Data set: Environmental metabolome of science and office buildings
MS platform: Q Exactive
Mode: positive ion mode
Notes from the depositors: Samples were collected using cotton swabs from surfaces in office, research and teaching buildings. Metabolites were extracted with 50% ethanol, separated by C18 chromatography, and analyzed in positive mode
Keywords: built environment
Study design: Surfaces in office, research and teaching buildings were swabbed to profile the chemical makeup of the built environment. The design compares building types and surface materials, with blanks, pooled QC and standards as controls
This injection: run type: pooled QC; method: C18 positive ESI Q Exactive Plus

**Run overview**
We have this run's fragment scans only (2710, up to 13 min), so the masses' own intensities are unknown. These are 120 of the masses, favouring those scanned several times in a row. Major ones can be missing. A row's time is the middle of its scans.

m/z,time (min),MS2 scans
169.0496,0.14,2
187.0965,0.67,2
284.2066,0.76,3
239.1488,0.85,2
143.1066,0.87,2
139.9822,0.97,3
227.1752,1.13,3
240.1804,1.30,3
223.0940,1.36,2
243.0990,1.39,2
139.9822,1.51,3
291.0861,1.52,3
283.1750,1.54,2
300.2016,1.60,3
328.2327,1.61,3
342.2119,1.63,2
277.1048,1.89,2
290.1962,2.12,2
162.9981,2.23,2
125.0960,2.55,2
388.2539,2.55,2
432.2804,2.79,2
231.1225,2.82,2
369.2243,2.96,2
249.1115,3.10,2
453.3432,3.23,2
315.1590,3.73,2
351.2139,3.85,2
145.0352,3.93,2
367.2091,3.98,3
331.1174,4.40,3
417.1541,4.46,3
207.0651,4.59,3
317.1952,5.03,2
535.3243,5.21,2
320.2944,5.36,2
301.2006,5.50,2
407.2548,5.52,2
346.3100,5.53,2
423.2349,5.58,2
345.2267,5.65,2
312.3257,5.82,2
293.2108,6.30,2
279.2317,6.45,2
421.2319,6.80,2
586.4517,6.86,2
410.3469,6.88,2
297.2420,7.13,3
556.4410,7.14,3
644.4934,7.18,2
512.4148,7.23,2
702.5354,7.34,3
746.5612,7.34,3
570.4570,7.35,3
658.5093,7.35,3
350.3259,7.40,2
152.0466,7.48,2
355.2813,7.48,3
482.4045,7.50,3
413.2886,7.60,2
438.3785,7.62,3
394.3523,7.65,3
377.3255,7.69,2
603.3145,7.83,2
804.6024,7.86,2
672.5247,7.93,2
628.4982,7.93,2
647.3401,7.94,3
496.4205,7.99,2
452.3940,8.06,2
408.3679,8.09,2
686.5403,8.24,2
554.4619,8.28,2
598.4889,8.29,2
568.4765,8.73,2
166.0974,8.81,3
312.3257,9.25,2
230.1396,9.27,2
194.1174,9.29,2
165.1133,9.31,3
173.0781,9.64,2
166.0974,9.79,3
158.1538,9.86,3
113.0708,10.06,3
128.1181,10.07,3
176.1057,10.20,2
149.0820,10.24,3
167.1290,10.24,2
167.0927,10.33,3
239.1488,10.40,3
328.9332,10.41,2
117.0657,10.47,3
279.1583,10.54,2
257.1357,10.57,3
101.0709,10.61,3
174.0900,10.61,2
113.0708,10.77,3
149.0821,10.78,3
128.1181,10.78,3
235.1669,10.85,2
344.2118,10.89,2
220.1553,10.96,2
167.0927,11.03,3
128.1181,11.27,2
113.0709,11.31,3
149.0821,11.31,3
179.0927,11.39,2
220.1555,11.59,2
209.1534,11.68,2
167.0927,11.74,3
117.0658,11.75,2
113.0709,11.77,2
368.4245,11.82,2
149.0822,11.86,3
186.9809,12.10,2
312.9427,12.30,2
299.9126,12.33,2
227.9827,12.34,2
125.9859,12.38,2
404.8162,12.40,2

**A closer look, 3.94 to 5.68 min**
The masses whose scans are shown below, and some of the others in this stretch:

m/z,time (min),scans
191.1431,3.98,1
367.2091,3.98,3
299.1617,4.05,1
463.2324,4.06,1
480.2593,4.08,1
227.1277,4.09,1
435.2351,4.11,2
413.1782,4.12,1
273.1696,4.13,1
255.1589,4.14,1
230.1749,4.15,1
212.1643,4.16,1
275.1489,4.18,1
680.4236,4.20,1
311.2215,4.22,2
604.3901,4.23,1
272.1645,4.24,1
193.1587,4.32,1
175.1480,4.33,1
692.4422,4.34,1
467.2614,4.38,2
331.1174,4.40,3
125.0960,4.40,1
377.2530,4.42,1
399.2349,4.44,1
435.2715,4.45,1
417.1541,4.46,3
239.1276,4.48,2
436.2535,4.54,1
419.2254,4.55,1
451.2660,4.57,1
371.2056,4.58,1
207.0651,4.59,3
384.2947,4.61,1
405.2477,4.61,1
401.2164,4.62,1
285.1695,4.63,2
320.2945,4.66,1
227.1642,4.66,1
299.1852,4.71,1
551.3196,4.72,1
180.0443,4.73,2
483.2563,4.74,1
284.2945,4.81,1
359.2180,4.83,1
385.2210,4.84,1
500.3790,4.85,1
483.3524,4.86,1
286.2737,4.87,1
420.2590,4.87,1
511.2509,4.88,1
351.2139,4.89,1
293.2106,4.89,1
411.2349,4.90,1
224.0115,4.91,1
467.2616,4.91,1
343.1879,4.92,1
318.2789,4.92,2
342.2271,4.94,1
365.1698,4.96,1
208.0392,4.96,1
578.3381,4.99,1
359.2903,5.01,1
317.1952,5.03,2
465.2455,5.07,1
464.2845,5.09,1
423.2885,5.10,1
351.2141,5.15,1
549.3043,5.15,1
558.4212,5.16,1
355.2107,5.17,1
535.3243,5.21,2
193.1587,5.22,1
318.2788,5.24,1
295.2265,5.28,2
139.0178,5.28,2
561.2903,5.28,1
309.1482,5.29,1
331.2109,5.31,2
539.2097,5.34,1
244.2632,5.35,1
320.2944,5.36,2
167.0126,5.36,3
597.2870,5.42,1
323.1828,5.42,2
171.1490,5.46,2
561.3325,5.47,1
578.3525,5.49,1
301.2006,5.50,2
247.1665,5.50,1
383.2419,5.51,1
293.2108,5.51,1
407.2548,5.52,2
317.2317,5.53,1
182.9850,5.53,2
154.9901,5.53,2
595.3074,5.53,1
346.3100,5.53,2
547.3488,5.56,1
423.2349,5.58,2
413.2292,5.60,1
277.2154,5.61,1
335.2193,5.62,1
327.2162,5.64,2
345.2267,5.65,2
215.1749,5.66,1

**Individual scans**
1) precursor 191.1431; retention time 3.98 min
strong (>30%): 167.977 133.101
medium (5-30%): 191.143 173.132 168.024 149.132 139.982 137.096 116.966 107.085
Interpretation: Composition C13H19O+; not identified further. Estimated probability 1.00.
Fragment ions:
- m/z 107.085 C8H11+ (loss of C5H8O)
- m/z 133.101 C10H13+ (loss of C3H6O)
- m/z 137.096 C9H13O+ (loss of C4H6)
- m/z 149.132 C11H17+ (loss of C2H2O)
- m/z 173.132 C13H17+ (loss of H2O)
- m/z 191.143 C13H19O+ precursor

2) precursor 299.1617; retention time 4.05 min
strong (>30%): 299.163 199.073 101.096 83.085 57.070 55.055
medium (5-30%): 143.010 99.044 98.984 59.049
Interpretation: C12H27O6P, seen as [M+H]+. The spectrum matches Bis(2-butoxyethyl) hydrogen phosphate, CCCCOCCOP(=O)(O)OCCOCCCC (MSI level 2).
Fragment ions:
- m/z 55.055 C4H7+
- m/z 57.070 C4H9+ (piece *CCCC)
- m/z 59.049 C3H7O+
- m/z 83.085 C6H11+
- m/z 98.984 H4O4P+
- m/z 101.096 C6H13O+ (piece *CCOCCCC)
- m/z 143.010 C2H8O5P+
- m/z 199.073 C6H16O5P+ (piece *OP(=O)(O)OCCOCCCC)
- m/z 299.163 C12H28O6P+ precursor

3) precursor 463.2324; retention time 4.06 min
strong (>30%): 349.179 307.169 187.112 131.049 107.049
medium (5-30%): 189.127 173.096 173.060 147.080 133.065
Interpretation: [M+H]+ of C25H34O8. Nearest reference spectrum 2-[1,7-bis(4-hydroxyphenyl)heptan-3-yloxy]-6-(hydroxymethyl)oxane-3,4,5-triol, OCC1OC(OC(CCCCc2ccc(O)cc2)CCc2ccc(O)cc2)C(O)C(O)C1O; the fit is partial, so an isomer is as likely. Compound class: Phenylpropanoids and polyketides / Diarylheptanoids.
Fragment ions:
- m/z 107.049 C7H7O+
- m/z 131.049 C9H7O+
- m/z 133.065 C9H9O+
- m/z 147.080 C10H11O+
- m/z 173.060 C11H9O2+
- m/z 173.096 C12H13O+
- m/z 187.112 C13H15O+
- m/z 189.127 C13H17O+
- m/z 349.179 C23H25O3+

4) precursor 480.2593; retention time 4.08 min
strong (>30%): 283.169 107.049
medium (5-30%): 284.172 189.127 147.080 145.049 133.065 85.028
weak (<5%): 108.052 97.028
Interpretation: C25H34O8, seen as [M+NH4]+. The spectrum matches 2-[1,7-bis(4-hydroxyphenyl)heptan-3-yloxy]-6-(hydroxymethyl)oxane-3,4,5-triol, OCC1OC(OC(CCCCc2ccc(O)cc2)CCc2ccc(O)cc2)C(O)C(O)C1O (MSI level 2). No standard was run, so an isomer is possible. Class: Phenylpropanoids and polyketides > Diarylheptanoids.
Fragment ions:
- m/z 85.028 C4H5O2+
- m/z 97.028 C5H5O2+
- m/z 107.049 C7H7O+
- m/z 133.065 C9H9O+
- m/z 145.049 C6H9O4+
- m/z 147.080 C10H11O+
- m/z 189.127 C13H17O+
- m/z 283.169 C19H23O2+

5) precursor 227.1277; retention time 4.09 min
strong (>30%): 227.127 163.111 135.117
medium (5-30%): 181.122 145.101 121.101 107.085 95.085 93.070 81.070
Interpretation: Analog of Dodecanedioic acid (O=C(O)CCCCCCCCCCC(=O)O); mass difference -4.0313, -H4. Formula C12H18O4, [M+H]+. The scaffold is a hypothesis.
Fragment ions:
- m/z 81.070 C6H9+
- m/z 93.070 C7H9+
- m/z 95.085 C7H11+
- m/z 107.085 C8H11+
- m/z 121.101 C9H13+
- m/z 135.117 C10H15+ (loss of C2H4O4)
- m/z 145.101 C11H13+
- m/z 163.111 C11H15O+ (loss of CH2O2 + H2O)
- m/z 181.122 C11H17O2+ (loss of CH2O2)
- m/z 227.127 C12H19O4+ precursor

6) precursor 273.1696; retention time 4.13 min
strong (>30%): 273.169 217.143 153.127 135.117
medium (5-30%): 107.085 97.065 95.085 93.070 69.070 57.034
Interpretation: Ion C14H25O5+, likely [M+H]+ of C14H24O5; structure open. Estimated probability 0.87.
Fragment ions:
- m/z 57.034 C3H5O+
- m/z 69.070 C5H9+
- m/z 93.070 C7H9+
- m/z 95.085 C7H11+
- m/z 97.065 C6H9O+
- m/z 107.085 C8H11+
- m/z 135.117 C10H15+
- m/z 153.127 C10H17O+
- m/z 217.143 C11H21O4+ (loss of C3H4O)
- m/z 273.169 C14H25O5+ precursor

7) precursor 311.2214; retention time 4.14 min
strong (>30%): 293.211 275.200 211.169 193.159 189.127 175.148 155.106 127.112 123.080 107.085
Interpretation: Composition C18H31O4+; not identified further. Estimated probability 1.00.
Fragment ions:
- m/z 107.085 C8H11+
- m/z 123.080 C8H11O+
- m/z 127.112 C8H15O+
- m/z 155.106 C9H15O2+
- m/z 175.148 C13H19+
- m/z 193.159 C13H21O+
- m/z 211.169 C13H23O2+
- m/z 275.200 C18H27O2+ (loss of 2 H2O)
- m/z 293.211 C18H29O3+ (loss of H2O)

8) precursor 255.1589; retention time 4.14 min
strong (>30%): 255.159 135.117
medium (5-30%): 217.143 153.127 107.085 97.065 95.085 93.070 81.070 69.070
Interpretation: Comes out with scan 6, and the two masses fit one molecule, C14H24O5, as [M+H]+ there and [M+H-H2O]+ here. That would make the ion C14H23O4+.
Fragment ions:
- m/z 69.070 C5H9+
- m/z 81.070 C6H9+
- m/z 93.070 C7H9+
- m/z 95.085 C7H11+
- m/z 97.065 C6H9O+
- m/z 107.085 C8H11+
- m/z 135.117 C10H15+
- m/z 153.127 C10H17O+
- m/z 217.143 C11H21O4+ (loss of C3H2)
- m/z 255.159 C14H23O4+ precursor

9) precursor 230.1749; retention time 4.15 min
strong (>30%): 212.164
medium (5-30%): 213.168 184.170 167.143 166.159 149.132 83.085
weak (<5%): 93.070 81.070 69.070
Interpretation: Ion C12H24NO3+, likely [M+H]+ of C12H23NO3; structure open. Estimated probability 0.98. Likely class: Fatty Acyls.
Fragment ions:
- m/z 81.070 C6H9+
- m/z 83.085 C6H11+
- m/z 149.132 C11H17+
- m/z 166.159 C11H20N+ (loss of CH2O2 + H2O)
- m/z 167.143 C11H19O+ (loss of CH5NO2)
- m/z 184.170 C11H22NO+ (loss of CH2O2)
- m/z 212.164 C12H22NO2+ (loss of H2O)
Candidates for C12H23NO3 [M+H]+, with the chance of each:
- 12-amino-12-oxododecanoic acid, NC(=O)CCCCCCCCCCC(=O)O (in silico): 0.21
- not listed: 0.79

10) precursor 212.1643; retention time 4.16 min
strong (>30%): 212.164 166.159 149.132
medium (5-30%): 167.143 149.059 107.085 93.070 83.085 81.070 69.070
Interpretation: Appears at about the same time as scan 9, and the two masses fit one molecule, C12H23NO3, as [M+H]+ there and [M+H-H2O]+ here. That would make the ion C12H22NO2+.
Fragment ions:
- m/z 69.070 C5H9+
- m/z 81.070 C6H9+
- m/z 83.085 C6H11+
- m/z 93.070 C7H9+
- m/z 107.085 C8H11+
- m/z 149.132 C11H17+ (loss of CH5NO2)
- m/z 166.159 C11H20N+ (loss of CH2O2)
- m/z 167.143 C11H19O+ (loss of CH3NO)
- m/z 212.164 C12H22NO2+ precursor

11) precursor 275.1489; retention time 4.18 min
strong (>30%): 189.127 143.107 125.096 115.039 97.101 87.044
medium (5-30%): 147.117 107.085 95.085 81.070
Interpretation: Ion C13H23O6+, likely [M+H]+ of C13H22O6; structure open. Estimated probability 0.82.
Fragment ions:
- m/z 81.070 C6H9+
- m/z 87.044 C4H7O2+
- m/z 95.085 C7H11+
- m/z 97.101 C7H13+
- m/z 107.085 C8H11+
- m/z 115.039 C5H7O3+
- m/z 125.096 C8H13O+
- m/z 143.107 C8H15O2+
- m/z 147.117 C11H15+

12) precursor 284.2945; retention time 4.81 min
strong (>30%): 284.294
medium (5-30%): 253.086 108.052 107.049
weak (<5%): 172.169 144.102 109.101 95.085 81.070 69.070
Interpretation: Best ion formula, uncertain: C18H38NO+.

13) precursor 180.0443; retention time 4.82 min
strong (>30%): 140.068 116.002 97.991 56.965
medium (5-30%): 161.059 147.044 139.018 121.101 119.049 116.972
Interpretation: Formula: undetermined. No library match.

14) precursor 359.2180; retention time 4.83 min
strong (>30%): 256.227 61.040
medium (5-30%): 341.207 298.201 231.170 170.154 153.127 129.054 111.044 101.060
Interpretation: Neutral losses: H2O to 341.207. Formula candidates: C17H31N2O6+ 0.88. The first would be C17H30N2O6 as [M+H]+. Assuming C17H31N2O6+: fragments: 341.207 C17H29N2O5+, 298.201 C16H28NO4+, 256.227 C15H30NO2+, 231.170 C11H23N2O3+, 170.154 C10H20NO+, 153.127 C10H17O+, 129.054 C6H9O3+, 111.044 C6H7O2+, 101.060 C5H9O2+. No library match.

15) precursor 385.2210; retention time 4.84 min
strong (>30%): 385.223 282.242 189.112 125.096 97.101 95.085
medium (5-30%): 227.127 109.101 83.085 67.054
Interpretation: Best ion formula, uncertain: C20H33O7+. Another ion of the same compound would help confirm this. Estimated probability 0.75.
Fragment ions:
- m/z 67.054 C5H7+
- m/z 83.085 C6H11+
- m/z 95.085 C7H11+
- m/z 97.101 C7H13+
- m/z 109.101 C8H13+
- m/z 125.096 C8H13O+
- m/z 189.112 C9H17O4+
- m/z 227.127 C12H19O4+
- m/z 385.223 C20H33O7+ precursor

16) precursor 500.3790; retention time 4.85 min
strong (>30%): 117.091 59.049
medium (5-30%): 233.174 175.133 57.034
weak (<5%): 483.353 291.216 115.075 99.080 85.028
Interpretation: [M+NH4]+ of C24H50O9, probably PPG (8), CC(O)COC(C)COC(C)COC(C)COC(C)COC(C)COC(C)COC(C)CO. Estimated probability 0.72. Likely class: Organooxygen compounds.
Fragment ions:
- m/z 57.034 C3H5O+
- m/z 59.049 C3H7O+
- m/z 115.075 C6H11O2+
- m/z 117.091 C6H13O2+
- m/z 175.133 C9H19O3+
- m/z 233.174 C12H25O4+
- m/z 483.353 C24H51O9+ (loss of NH3)
Candidates for C24H50O9 [M+NH4]+, with the chance of each:
- PPG (8), CC(O)COC(C)COC(C)COC(C)COC(C)COC(C)COC(C)COC(C)CO: 0.72
- CC(O)COC(C)COC(C)COC(C)COCC(C)OCC(C)OCC(C)OCC(C)O: 0.06
- not listed: 0.22

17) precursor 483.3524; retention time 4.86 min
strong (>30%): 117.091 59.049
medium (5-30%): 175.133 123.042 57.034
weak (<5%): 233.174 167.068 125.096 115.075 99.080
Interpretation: Elutes with scan 16, and the two masses fit one molecule, C24H50O9, as [M+NH4]+ there and [M+H]+ here. [M+H]+, C24H50O9, CC(O)COC(C)COC(C)COC(C)COC(C)COC(C)COC(C)COC(C)CO, PPG (8) [level 2]. Class: Organic oxygen compounds > Organooxygen compounds.
Fragment ions:
- m/z 57.034 C3H5O+
- m/z 59.049 C3H7O+
- m/z 99.080 C6H11O+
- m/z 115.075 C6H11O2+
- m/z 117.091 C6H13O2+
- m/z 175.133 C9H19O3+
- m/z 233.174 C12H25O4+

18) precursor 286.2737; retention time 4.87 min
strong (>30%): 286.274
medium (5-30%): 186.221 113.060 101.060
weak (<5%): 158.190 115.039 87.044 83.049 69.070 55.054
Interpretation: Ion C17H36NO2+, likely [M]+ of C17H36NO2; structure open. Estimated probability 0.70.
Fragment ions:
- m/z 55.054 C4H7+
- m/z 69.070 C5H9+
- m/z 83.049 C5H7O+
- m/z 87.044 C4H7O2+
- m/z 101.060 C5H9O2+
- m/z 113.060 C6H9O2+
- m/z 158.190 C10H24N+
- m/z 186.221 C12H28N+
- m/z 286.274 C17H36NO2+ precursor
Candidates for C17H36NO2 [M]+, with the chance of each:
- CCCCCCCCCC[N+](C)(C)CCCCC(=O)O (in silico): 0.11
- not listed: 0.89

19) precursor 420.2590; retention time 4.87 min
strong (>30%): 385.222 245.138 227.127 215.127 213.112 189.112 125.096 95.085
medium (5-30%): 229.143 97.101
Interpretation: Best ion formula, uncertain: C20H38NO8+.
Fragment ions:
- m/z 95.085 C7H11+
- m/z 97.101 C7H13+
- m/z 125.096 C8H13O+
- m/z 189.112 C9H17O4+
- m/z 213.112 C11H17O4+
- m/z 215.127 C11H19O4+
- m/z 227.127 C12H19O4+
- m/z 229.143 C12H21O4+
- m/z 245.138 C12H21O5+
- m/z 385.222 C20H33O7+ (loss of H2O + NH3)

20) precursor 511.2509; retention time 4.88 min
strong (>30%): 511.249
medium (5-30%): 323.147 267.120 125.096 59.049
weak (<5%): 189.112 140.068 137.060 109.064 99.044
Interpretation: Best ion formula, uncertain: C24H40NaO10+. Estimated probability 0.88.
Fragment ions:
- m/z 59.049 C3H7O+
- m/z 99.044 C5H7O2+
- m/z 109.064 C7H9O+
- m/z 125.096 C8H13O+
- m/z 137.060 C8H9O2+
- m/z 189.112 C9H17O4+
- m/z 267.120 C12H20NaO5+
- m/z 323.147 C15H24NaO6+
- m/z 511.249 C24H40NaO10+ precursor

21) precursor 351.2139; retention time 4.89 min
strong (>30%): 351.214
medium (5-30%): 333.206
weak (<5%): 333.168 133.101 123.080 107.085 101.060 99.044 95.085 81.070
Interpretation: Ion C18H32NaO5+, likely [M+Na]+ of C18H32O5; structure open. Another ion of the same compound would help confirm this. Estimated probability 0.78.
Fragment ions:
- m/z 81.070 C6H9+
- m/z 95.085 C7H11+
- m/z 99.044 C5H7O2+
- m/z 101.060 C5H9O2+
- m/z 107.085 C8H11+
- m/z 123.080 C8H11O+
- m/z 133.101 C10H13+
- m/z 351.214 C18H32NaO5+ precursor

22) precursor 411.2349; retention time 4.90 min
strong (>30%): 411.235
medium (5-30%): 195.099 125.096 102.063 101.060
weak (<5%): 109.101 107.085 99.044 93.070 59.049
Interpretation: Best ion formula, uncertain: C20H36NaO7+. Estimated probability 0.59.
Fragment ions:
- m/z 59.049 C3H7O+
- m/z 93.070 C7H9+
- m/z 99.044 C5H7O2+
- m/z 101.060 C5H9O2+
- m/z 107.085 C8H11+
- m/z 109.101 C8H13+
- m/z 125.096 C8H13O+
- m/z 195.099 C9H16NaO3+
- m/z 411.235 C20H36NaO7+ precursor

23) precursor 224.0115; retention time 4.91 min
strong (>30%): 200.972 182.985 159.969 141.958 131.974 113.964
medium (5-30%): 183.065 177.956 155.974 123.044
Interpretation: Reads as iron adduct ion (FeC7H10N3O2+). Estimated probability 0.86.

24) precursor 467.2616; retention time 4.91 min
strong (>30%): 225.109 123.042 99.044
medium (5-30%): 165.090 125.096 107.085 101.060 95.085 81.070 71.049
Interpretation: Best ion formula, uncertain: C23H40NaO8+. Another ion of the same compound would help confirm this. Estimated probability 0.58.
Fragment ions:
- m/z 71.049 C4H7O+
- m/z 81.070 C6H9+
- m/z 95.085 C7H11+
- m/z 99.044 C5H7O2+
- m/z 101.060 C5H9O2+
- m/z 107.085 C8H11+
- m/z 123.042 C5H8NaO2+
- m/z 125.096 C8H13O+
- m/z 225.109 C10H18NaO4+

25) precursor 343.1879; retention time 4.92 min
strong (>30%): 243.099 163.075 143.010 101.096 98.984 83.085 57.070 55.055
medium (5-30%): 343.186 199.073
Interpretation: [M+H]+ of C14H31O7P; a weak lead is bis(2-butoxyethyl) 2-hydroxyethyl phosphate, CCCCOCCOP(=O)(OCCO)OCCOCCCC or something close to it. Estimated probability 0.52. Likely class: Organic phosphoric acids and derivatives.
Fragment ions:
- m/z 55.055 C4H7+
- m/z 57.070 C4H9+
- m/z 83.085 C6H11+
- m/z 98.984 H4O4P+
- m/z 101.096 C6H13O+
- m/z 143.010 C2H8O5P+
- m/z 163.075 C10H11O2+
- m/z 199.073 C6H16O5P+
- m/z 243.099 C8H20O6P+
- m/z 343.186 C14H32O7P+ precursor
Candidates for C14H31O7P [M+H]+, with the chance of each:
- bis(2-butoxyethyl) 2-hydroxyethyl phosphate, CCCCOCCOP(=O)(OCCO)OCCOCCCC: 0.23
- CCCCOCCOCCOP(=O)(O)OCCOCCCC (in silico): 0.05
- not listed: 0.72

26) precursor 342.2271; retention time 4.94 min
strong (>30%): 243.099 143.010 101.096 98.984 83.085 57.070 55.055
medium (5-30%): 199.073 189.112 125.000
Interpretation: Best ion formula, uncertain: C18H32NO5+. Estimated probability 0.76.
Fragment ions:
- m/z 55.055 C4H7+
- m/z 57.070 C4H9+
- m/z 83.085 C6H11+
- m/z 101.096 C6H13O+
- m/z 189.112 C9H17O4+

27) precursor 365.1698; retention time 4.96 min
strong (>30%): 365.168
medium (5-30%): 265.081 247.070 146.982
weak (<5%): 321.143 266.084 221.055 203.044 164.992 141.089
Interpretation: Comes out with scan 25, and together they fit one molecule, C14H31O7P, as [M+H]+ there and [M+Na]+ here. [M+Na]+ of C14H31O7P, probably bis(2-butoxyethyl) 2-hydroxyethyl phosphate, CCCCOCCOP(=O)(OCCO)OCCOCCCC. Estimated probability 0.74. Likely class: Organic phosphoric acids and derivatives.
Fragment ions:
- m/z 141.089 C6H14NaO2+
- m/z 146.982 C2H5NaO4P+
- m/z 164.992 C2H7NaO5P+
- m/z 203.044 C6H13NaO4P+
- m/z 221.055 C6H15NaO5P+
- m/z 247.070 C8H17NaO5P+
- m/z 265.081 C8H19NaO6P+
- m/z 321.143 C12H27NaO6P+ (loss of C2H4O)
- m/z 365.168 C14H31NaO7P+ precursor
Candidates for C14H31O7P [M+Na]+, with the chance of each:
- bis(2-butoxyethyl) 2-hydroxyethyl phosphate, CCCCOCCOP(=O)(OCCO)OCCOCCCC: 0.74
- not listed: 0.26

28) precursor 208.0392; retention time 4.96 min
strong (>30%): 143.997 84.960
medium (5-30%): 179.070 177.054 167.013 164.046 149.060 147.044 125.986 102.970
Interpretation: Formula: undetermined. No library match.

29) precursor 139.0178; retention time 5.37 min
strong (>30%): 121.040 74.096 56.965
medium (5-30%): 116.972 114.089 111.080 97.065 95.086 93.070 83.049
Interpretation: Formula: undetermined. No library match.

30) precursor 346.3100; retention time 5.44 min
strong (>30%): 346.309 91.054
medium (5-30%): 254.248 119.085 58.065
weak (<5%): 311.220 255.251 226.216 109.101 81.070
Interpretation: [M]+ of C23H40NO; a weak lead is CC(=O)CCCCCCCCCCCC[N+](C)(C)Cc1ccccc1 or something close to it. Estimated probability 0.70. Likely class: Benzene and substituted derivatives.
Fragment ions:
- m/z 58.065 C3H8N+
- m/z 81.070 C6H9+
- m/z 91.054 C7H7+
- m/z 109.101 C8H13+
- m/z 119.085 C9H11+
- m/z 226.216 C14H28NO+
- m/z 254.248 C16H32NO+ (loss of C7H8)
- m/z 346.309 C23H40NO+ precursor

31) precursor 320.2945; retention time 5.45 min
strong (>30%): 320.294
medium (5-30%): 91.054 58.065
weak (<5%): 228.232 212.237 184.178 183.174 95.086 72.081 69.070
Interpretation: Ion C21H38NO+, likely [M]+ of C21H38NO; structure open. Estimated probability 0.94. Likely class: Benzene and substituted derivatives.
Fragment ions:
- m/z 58.065 C3H8N+
- m/z 69.070 C5H9+
- m/z 72.081 C4H10N+
- m/z 91.054 C7H7+
- m/z 95.086 C7H11+
- m/z 183.174 C12H23O+
- m/z 212.237 C14H30N+
- m/z 228.232 C14H30NO+ (loss of C7H8)
- m/z 320.294 C21H38NO+ precursor

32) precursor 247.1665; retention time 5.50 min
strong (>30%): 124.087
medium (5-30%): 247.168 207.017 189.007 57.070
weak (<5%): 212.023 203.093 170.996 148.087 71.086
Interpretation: Composition C12H19N6+; not identified further. Another ion of the same compound would help confirm this. Estimated probability 0.92.
Fragment ions:
- m/z 57.070 C4H9+
- m/z 124.087 C6H10N3+
- m/z 247.168 C12H19N6+ precursor

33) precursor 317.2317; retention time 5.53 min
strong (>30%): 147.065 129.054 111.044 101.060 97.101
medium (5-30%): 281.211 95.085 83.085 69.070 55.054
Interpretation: Ion C17H33O5+, likely [M+H]+ of C17H32O5; structure open. Estimated probability 0.97.
Fragment ions:
- m/z 55.054 C4H7+
- m/z 69.070 C5H9+
- m/z 83.085 C6H11+
- m/z 95.085 C7H11+
- m/z 97.101 C7H13+
- m/z 101.060 C5H9O2+
- m/z 111.044 C6H7O2+
- m/z 129.054 C6H9O3+
- m/z 147.065 C6H11O4+
- m/z 281.211 C17H29O3+ (loss of 2 H2O)

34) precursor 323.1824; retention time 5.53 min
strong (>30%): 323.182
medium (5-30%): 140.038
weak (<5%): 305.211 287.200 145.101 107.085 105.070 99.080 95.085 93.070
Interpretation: Ion C16H28NaO5+, likely [M+Na]+ of C16H28O5; structure open. Estimated probability 0.87.
Fragment ions:
- m/z 93.070 C7H9+
- m/z 95.085 C7H11+
- m/z 99.080 C6H11O+
- m/z 105.070 C8H9+
- m/z 107.085 C8H11+
- m/z 145.101 C11H13+
- m/z 323.182 C16H28NaO5+ precursor

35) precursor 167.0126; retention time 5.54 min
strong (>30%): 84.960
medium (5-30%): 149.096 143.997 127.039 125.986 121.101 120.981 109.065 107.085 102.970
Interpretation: Likely inorganic or metal-containing ion. Estimated probability 0.80.

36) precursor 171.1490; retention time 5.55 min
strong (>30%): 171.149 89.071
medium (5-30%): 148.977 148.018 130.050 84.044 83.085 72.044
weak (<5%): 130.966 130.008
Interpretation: Ion C9H19N2O+, likely [M+H]+ of C9H18N2O; structure open. Estimated probability 0.90.
Fragment ions:
- m/z 72.044 C3H6NO+ (loss of C6H13N)
- m/z 83.085 C6H11+ (loss of C3H8N2O)
- m/z 84.044 C4H6NO+ (loss of C5H13N)
- m/z 89.071 C3H9N2O+ (loss of C6H10)
- m/z 171.149 C9H19N2O+ precursor
Candidates for C9H18N2O [M+H]+, with the chance of each:
- 3-Cyclohexyl-1,1-dimethylurea, CN(C)C(=O)NC1CCCCC1: 0.14
- not listed: 0.86

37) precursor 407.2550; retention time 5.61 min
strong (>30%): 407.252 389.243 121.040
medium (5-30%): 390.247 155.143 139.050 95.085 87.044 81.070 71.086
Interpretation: Best ion formula, uncertain: C22H35N2O5+. A better scan would help confirm this. Estimated probability 0.62.
Fragment ions:
- m/z 71.086 C5H11+
- m/z 81.070 C6H9+
- m/z 87.044 C4H7O2+
- m/z 95.085 C7H11+
- m/z 121.040 C6H5N2O+
- m/z 139.050 C6H7N2O2+
- m/z 155.143 C10H19O+
- m/z 389.243 C22H33N2O4+ (loss of H2O)
- m/z 407.252 C22H35N2O5+ precursor
Candidates for C22H34N2O5 [M+H]+, with the chance of each:
- O=C(O)CCCCCCCCCCCCCCC(=O)Nc1ncccc1C(=O)O (in silico): 0.10
- not listed: 0.90

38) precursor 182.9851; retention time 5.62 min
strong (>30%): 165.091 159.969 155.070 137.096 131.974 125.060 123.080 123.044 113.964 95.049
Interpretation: Reads as iron adduct ion (FeC5H7N2O2+). A better scan would help confirm this. Estimated probability 0.92.

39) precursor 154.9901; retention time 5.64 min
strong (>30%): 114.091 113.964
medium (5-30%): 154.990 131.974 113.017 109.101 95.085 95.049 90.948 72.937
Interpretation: Reads as iron adduct ion (FeC4H7N2O+). A better scan would help confirm this. Estimated probability 0.94.

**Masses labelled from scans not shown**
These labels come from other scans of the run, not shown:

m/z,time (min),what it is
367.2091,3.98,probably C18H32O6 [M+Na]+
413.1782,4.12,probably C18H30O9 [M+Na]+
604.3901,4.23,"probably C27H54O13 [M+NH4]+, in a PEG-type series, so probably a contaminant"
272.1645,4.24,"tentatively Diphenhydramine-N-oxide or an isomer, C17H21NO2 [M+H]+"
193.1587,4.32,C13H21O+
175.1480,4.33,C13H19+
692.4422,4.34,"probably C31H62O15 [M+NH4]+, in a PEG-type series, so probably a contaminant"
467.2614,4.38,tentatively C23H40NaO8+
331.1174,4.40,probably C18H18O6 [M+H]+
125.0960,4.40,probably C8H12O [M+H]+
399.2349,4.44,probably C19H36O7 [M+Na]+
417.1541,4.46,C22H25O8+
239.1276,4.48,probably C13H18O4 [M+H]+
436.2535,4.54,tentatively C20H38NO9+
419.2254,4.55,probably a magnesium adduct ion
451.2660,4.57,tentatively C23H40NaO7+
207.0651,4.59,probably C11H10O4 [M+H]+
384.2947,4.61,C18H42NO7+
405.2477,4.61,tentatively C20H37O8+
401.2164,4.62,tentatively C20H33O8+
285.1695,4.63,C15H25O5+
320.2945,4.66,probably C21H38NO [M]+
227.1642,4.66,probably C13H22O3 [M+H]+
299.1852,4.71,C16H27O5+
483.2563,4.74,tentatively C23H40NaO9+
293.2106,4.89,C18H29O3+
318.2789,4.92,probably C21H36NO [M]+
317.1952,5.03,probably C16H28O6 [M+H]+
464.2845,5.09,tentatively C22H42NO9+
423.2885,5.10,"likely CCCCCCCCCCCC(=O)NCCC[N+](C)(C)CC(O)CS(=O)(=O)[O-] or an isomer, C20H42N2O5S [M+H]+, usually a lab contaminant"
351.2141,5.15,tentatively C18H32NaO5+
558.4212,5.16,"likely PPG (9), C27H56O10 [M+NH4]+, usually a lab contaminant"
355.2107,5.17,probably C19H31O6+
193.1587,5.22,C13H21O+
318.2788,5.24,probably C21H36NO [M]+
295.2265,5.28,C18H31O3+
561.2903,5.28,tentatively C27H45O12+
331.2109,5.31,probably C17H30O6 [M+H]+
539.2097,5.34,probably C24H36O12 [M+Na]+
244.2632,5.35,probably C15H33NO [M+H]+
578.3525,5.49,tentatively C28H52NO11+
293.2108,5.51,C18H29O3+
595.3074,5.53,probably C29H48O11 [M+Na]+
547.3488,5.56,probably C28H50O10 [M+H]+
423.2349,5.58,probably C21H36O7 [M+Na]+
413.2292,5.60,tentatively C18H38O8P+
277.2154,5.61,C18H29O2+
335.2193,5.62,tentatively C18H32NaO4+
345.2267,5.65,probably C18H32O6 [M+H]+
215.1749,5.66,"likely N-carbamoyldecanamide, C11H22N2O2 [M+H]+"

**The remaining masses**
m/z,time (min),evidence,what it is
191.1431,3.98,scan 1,C13H19O+
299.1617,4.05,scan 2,"putatively Bis(2-butoxyethyl) hydrogen phosphate, C12H27O6P [M+H]+, usually a lab contaminant"
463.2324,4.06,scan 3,"tentatively 2-[1,7-bis(4-hydroxyphenyl)heptan-3-yloxy]-6-(hydroxymethyl)oxane-3,4,5-triol or an isomer, C25H34O8 [M+H]+"
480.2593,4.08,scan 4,"putatively 2-[1,7-bis(4-hydroxyphenyl)heptan-3-yloxy]-6-(hydroxymethyl)oxane-3,4,5-triol or an isomer, C25H34O8 [M+NH4]+"
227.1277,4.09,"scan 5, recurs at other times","probably C12H18O4 [M+H]+ (perhaps background, or a peak's tail)"
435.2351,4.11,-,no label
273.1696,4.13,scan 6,probably C14H24O5 [M+H]+
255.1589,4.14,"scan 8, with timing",probably [M+H-H2O]+ of the molecule that gives 273.1696 (C14H24O5)
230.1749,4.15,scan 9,probably C12H23NO3 [M+H]+
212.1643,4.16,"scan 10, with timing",probably [M+H-H2O]+ of the molecule that gives 230.1749 (C12H23NO3)
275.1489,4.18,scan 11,probably C13H22O6 [M+H]+
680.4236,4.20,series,"likely a PEG-type polymer or detergent, one of a series 44.026 Da apart in neutral mass"
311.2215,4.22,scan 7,C18H31O4+
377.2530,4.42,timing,probably [M+H]+ of the molecule that gives 399.2349 (C19H36O7)
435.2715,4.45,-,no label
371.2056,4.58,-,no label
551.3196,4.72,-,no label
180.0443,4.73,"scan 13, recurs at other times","no label (perhaps background, or a peak's tail)"
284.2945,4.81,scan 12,tentatively C18H38NO+
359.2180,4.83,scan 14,no label
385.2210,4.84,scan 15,tentatively C20H33O7+
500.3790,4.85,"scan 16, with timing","probably [M+NH4]+ of the molecule that gives 483.3524 (putatively PPG (8)), usually a lab contaminant"
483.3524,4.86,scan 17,"putatively PPG (8), C24H50O9 [M+H]+, usually a lab contaminant"
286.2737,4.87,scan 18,probably C17H36NO2 [M]+
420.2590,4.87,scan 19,tentatively C20H38NO8+
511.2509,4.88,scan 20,tentatively C24H40NaO10+
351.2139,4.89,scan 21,probably C18H32O5 [M+Na]+
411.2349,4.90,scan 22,tentatively C20H36NaO7+
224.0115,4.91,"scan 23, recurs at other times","probably an iron adduct ion (perhaps background, or a peak's tail)"
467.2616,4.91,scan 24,tentatively C23H40NaO8+
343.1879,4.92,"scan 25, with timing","probably [M+H]+ of the molecule that gives 365.1698 (likely bis(2-butoxyethyl) 2-hydroxyethyl phosphate), usually a lab contaminant"
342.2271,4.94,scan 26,tentatively C18H32NO5+
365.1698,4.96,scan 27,"likely bis(2-butoxyethyl) 2-hydroxyethyl phosphate, C14H31O7P [M+Na]+, usually a lab contaminant"
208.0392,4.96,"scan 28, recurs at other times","no label (perhaps background, or a peak's tail)"
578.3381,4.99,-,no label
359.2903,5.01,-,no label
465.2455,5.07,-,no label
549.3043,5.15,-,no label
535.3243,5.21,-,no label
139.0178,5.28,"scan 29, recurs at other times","no label (perhaps background, or a peak's tail)"
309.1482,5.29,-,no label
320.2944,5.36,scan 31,probably C21H38NO [M]+
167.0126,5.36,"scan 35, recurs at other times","probably an inorganic or metal-containing ion (perhaps background, or a peak's tail)"
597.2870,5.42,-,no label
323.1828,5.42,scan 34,probably C16H28O5 [M+Na]+
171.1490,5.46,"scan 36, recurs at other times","probably C9H18N2O [M+H]+ (perhaps background, or a peak's tail)"
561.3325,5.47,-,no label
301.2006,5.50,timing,probably [M+H]+ of the molecule that gives 323.1828 (C16H28O5)
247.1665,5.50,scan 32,probably C12H19N6+
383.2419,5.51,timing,probably [M+H-H2O]+ of the molecule that gives 423.2349 (C21H36O7)
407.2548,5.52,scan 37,tentatively C22H35N2O5+
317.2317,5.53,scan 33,probably C17H32O5 [M+H]+
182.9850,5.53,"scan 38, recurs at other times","probably an iron adduct ion (perhaps background, or a peak's tail)"
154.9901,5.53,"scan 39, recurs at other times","probably an iron adduct ion (perhaps background, or a peak's tail)"
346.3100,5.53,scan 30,"tentatively CC(=O)CCCCCCCCCCCC[N+](C)(C)Cc1ccccc1 or an isomer, C23H40NO [M]+, usually a lab contaminant"
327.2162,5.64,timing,probably [M+H-H2O]+ of the molecule that gives 345.2267 (C18H32O6)

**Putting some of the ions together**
- At 4.13 min, 2 masses probably come from one molecule, C14H24O5: 273.1696 [M+H]+ and 255.1589 [M+H-H2O]+.
- At 4.15 min, 2 masses probably come from one molecule, C12H23NO3: 230.1749 [M+H]+ and 212.1643 [M+H-H2O]+.
- At 4.44 min, 2 masses probably come from one molecule, C19H36O7: 399.2349 [M+Na]+ and 377.2530 [M+H]+.
- At 4.86 min, 2 masses probably come from one molecule, putatively PPG (8) (C24H50O9), usually a lab contaminant: 483.3524 [M+H]+ and 500.3790 [M+NH4]+.
- At 4.96 min, 2 masses probably come from one molecule, likely bis(2-butoxyethyl) 2-hydroxyethyl phosphate (C14H31O7P), usually a lab contaminant: 365.1698 [M+Na]+ and 343.1879 [M+H]+.
- At 5.42 min, 2 masses probably come from one molecule, C16H28O5: 323.1828 [M+Na]+ and 301.2006 [M+H]+.
- At 5.58 min, 2 masses probably come from one molecule, C21H36O7: 423.2349 [M+Na]+ and 383.2419 [M+H-H2O]+.
- At 5.65 min, 2 masses probably come from one molecule, C18H32O6: 345.2267 [M+H]+ and 327.2162 [M+H-H2O]+.